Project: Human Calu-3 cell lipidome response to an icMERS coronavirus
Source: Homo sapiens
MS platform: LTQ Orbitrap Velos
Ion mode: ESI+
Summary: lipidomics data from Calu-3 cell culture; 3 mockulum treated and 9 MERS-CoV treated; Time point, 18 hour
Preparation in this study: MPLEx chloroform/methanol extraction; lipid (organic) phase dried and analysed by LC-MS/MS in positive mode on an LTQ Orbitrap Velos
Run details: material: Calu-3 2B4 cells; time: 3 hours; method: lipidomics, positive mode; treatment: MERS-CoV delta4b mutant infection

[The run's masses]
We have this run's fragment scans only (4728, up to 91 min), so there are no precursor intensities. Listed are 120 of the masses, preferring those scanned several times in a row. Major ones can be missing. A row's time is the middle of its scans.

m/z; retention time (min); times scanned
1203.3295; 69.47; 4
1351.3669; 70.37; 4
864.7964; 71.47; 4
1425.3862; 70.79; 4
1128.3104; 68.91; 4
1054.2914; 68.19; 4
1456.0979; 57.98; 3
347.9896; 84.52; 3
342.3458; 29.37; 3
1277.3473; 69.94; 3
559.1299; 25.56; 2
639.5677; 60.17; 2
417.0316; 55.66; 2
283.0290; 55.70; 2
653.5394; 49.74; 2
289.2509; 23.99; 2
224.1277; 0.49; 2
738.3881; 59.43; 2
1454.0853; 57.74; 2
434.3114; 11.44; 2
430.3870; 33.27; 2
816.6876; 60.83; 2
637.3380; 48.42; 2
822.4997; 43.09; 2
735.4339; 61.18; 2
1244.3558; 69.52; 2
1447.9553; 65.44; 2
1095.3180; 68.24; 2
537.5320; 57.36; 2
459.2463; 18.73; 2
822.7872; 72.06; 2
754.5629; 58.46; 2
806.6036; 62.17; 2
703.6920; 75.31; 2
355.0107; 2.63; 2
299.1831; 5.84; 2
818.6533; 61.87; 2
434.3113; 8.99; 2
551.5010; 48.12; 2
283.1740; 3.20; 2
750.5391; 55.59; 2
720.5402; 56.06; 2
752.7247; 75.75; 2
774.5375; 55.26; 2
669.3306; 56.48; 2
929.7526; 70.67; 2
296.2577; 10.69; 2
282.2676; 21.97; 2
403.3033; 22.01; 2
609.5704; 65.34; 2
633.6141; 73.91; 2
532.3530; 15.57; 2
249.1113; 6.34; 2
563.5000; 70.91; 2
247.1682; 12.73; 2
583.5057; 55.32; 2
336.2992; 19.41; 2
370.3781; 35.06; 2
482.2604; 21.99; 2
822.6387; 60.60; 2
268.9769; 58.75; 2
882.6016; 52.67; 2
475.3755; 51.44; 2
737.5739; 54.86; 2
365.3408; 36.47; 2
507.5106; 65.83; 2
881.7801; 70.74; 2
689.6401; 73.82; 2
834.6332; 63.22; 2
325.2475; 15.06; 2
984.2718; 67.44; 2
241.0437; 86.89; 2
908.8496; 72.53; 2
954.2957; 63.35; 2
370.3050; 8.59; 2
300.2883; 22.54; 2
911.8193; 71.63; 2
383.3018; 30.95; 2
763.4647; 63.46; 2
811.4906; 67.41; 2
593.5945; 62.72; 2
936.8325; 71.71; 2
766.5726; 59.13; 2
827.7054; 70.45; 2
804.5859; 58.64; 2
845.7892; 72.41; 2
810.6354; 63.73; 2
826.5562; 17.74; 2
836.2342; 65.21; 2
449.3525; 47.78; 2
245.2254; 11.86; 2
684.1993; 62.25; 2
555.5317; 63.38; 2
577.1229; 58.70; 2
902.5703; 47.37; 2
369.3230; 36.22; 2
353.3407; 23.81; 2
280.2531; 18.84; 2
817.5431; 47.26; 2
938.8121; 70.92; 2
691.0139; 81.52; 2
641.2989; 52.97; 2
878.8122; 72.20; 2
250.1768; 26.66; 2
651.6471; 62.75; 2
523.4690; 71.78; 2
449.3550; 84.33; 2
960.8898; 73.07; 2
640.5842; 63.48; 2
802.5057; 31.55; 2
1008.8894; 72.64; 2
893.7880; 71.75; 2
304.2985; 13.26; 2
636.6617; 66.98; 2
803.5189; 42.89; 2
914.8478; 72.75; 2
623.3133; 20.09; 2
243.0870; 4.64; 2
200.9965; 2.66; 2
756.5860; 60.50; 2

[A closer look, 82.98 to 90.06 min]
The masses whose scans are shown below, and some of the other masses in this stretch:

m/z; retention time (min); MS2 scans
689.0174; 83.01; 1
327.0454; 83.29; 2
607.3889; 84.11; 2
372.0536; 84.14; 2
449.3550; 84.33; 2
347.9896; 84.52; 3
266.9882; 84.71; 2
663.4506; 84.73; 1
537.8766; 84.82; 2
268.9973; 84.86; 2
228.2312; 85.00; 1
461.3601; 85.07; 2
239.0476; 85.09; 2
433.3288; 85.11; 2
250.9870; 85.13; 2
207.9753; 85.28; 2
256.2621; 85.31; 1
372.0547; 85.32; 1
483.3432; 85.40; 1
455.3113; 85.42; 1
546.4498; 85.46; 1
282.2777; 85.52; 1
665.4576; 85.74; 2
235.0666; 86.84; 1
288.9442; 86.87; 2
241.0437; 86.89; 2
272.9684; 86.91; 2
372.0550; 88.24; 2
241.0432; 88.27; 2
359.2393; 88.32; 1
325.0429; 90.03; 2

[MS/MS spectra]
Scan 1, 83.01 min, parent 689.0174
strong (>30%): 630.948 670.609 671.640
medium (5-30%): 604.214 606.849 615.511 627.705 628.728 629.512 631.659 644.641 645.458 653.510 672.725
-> Reads as inorganic or metal-containing ion. This scan alone may not settle the call.

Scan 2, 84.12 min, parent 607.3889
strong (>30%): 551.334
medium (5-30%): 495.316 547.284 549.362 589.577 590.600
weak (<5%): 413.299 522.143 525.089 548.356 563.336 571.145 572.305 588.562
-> Ion formula probably C38H56O4P+. This scan alone may not settle the call. Much of the strong signal is not assigned to this ion.

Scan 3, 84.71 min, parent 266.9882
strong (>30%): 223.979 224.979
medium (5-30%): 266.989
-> Reads as inorganic or metal-containing ion.

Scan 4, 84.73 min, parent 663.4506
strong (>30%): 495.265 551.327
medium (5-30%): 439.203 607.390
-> Tentatively Tris(2,4-di-tert-butylphenyl)phosphate, CC(C)(C)c1ccc(OP(=O)(Oc2ccc(C(C)(C)C)cc2C(C)(C)C)Oc2ccc(C(C)(C)C)cc2C(C)(C)C)c(C(C)(C)C)c1 (C42H63O4P, [M+H]+).
Peak formulas, by exact mass:
439.203: C26H32O4P+
495.265: C30H40O4P+
551.327: C34H48O4P+
607.390: C38H56O4P+ loss of C4H8
Candidates for C42H63O4P [M+H]+, with the chance of each:
Tris(2,4-di-tert-butylphenyl)phosphate, CC(C)(C)c1ccc(OP(=O)(Oc2ccc(C(C)(C)C)cc2C(C)(C)C)Oc2ccc(C(C)(C)C)cc2C(C)(C)C)c(C(C)(C)C)c1, p=54%
tris(3,5-ditert-butylphenyl) phosphate, CC(C)(C)c1cc(OP(=O)(Oc2cc(C(C)(C)C)cc(C(C)(C)C)c2)Oc2cc(C(C)(C)C)cc(C(C)(C)C)c2)cc(C(C)(C)C)c1, p=4%
none of these, p=42%

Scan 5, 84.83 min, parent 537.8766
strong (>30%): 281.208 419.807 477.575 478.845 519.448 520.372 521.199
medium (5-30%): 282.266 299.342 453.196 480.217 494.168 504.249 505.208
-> Reads as inorganic or metal-containing ion. This scan alone may not settle the call.

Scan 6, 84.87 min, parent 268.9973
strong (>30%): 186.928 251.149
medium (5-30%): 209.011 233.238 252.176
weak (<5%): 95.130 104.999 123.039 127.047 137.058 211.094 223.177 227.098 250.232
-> Likely salt cluster ion: C6H9O6Na4+. This scan alone may not settle the call.

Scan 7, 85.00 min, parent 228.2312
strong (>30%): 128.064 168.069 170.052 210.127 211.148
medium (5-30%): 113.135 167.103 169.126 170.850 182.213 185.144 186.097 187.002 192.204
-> Ion formula probably C14H30NO+. Much of the strong signal is not assigned to this ion.

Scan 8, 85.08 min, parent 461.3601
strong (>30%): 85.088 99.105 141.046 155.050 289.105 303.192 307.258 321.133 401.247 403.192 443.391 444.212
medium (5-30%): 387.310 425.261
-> Ion formula probably C29H49O4+. This scan alone may not settle the call. Much of the strong signal is not assigned to this ion.

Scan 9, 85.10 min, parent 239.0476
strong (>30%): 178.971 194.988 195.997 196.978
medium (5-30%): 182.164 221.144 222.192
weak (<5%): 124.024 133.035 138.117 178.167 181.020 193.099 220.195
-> Ion formula probably C10H11N2O3S+. This scan alone may not settle the call. Much of the strong signal is not assigned to this ion.

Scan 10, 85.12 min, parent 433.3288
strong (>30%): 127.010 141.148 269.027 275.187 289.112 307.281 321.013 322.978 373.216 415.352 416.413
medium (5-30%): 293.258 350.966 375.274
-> Ion formula probably C27H45O4+. This scan alone may not settle the call. Much of the strong signal is not assigned to this ion.

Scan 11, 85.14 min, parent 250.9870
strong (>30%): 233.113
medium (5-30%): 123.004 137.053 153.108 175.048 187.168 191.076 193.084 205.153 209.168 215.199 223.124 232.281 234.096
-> Reads as inorganic or metal-containing ion. This scan alone may not settle the call.

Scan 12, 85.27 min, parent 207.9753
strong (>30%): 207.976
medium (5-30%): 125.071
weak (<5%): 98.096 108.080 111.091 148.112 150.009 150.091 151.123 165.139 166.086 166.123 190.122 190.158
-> No annotation.

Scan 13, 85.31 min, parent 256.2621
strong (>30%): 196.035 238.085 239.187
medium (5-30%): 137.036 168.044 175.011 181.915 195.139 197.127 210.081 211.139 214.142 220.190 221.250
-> Ion formula probably C16H34NO+. Much of the strong signal is not assigned to this ion.

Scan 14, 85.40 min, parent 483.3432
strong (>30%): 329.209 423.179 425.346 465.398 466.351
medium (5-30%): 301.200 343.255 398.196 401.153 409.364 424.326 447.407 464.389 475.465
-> Ion formula probably C29H48NaO4+. Another ion of the same compound would help confirm this.

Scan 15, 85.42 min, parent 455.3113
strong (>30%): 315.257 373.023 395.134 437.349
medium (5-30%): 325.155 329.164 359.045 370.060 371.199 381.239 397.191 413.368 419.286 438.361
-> Ion formula probably C27H44NaO4+. Another ion of the same compound would help confirm this.

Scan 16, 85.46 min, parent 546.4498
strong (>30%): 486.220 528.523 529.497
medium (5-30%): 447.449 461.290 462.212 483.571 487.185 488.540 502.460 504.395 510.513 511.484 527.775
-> Ion formula probably C34H60NO4+. This scan alone may not settle the call. Much of the strong signal is not assigned to this ion.

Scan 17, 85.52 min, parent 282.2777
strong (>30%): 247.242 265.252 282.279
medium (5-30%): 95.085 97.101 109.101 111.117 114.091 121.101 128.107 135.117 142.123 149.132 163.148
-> Tentatively the lipid FA 18:1 amide (C18H35NO, [M+H]+).
Peak formulas, by exact mass:
95.085: C7H11+
97.101: C7H13+
109.101: C8H13+
111.117: C8H15+
114.091: C6H12NO+
121.101: C9H13+
128.107: C7H14NO+
135.117: C10H15+
142.123: C8H16NO+
149.132: C11H17+
247.242: C18H31+ loss of H2O + NH3
265.252: C18H33O+ loss of NH3
282.279: precursor

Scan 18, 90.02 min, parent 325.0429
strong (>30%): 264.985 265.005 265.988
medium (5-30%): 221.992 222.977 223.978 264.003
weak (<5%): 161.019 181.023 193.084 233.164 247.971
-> Likely calcium adduct ion: CaC16H15NO2S+.

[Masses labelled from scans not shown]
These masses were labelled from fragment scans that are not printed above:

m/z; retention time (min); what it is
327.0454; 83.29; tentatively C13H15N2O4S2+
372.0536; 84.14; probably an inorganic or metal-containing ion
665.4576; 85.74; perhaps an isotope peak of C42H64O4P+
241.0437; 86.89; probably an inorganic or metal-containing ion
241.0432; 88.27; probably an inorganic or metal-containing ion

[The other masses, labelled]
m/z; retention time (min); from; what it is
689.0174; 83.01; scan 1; probably an inorganic or metal-containing ion
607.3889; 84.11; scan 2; tentatively C38H56O4P+ (the spectrum may be mixed)
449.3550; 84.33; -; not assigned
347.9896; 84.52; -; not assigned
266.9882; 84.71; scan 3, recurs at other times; probably an inorganic or metal-containing ion (perhaps background, or a peak's tail)
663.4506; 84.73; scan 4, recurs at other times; tentatively Tris(2,4-di-tert-butylphenyl)phosphate, C42H63O4P [M+H]+, usually a lab contaminant (perhaps background, or a peak's tail)
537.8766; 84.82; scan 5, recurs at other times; probably an inorganic or metal-containing ion (perhaps background, or a peak's tail)
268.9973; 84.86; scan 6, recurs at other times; probably a salt cluster ion (perhaps background, or a peak's tail)
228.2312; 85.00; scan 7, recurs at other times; tentatively C14H30NO+ (the spectrum may be mixed) (perhaps background, or a peak's tail)
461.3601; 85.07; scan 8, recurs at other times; tentatively C29H49O4+ (the spectrum may be mixed) (perhaps background, or a peak's tail)
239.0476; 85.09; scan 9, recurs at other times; tentatively C10H11N2O3S+ (the spectrum may be mixed) (perhaps background, or a peak's tail)
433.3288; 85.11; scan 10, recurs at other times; tentatively C27H45O4+ (the spectrum may be mixed) (perhaps background, or a peak's tail)
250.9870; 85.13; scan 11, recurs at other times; probably an inorganic or metal-containing ion (perhaps background, or a peak's tail)
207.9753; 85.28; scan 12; not assigned
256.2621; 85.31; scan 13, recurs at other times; tentatively C16H34NO+ (the spectrum may be mixed) (perhaps background, or a peak's tail)
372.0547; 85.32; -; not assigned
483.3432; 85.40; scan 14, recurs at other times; tentatively C29H48NaO4+ (perhaps background, or a peak's tail)
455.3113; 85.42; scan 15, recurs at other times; tentatively C27H44NaO4+ (perhaps background, or a peak's tail)
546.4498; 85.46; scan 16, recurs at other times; tentatively C34H60NO4+ (the spectrum may be mixed) (perhaps background, or a peak's tail)
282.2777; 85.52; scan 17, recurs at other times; tentatively FA 18:1 amide, C18H35NO [M+H]+, usually a lab contaminant (perhaps background, or a peak's tail)
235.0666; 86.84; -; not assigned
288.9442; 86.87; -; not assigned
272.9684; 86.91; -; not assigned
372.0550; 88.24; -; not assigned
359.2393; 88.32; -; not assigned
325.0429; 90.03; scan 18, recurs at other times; probably a calcium adduct ion (perhaps background, or a peak's tail)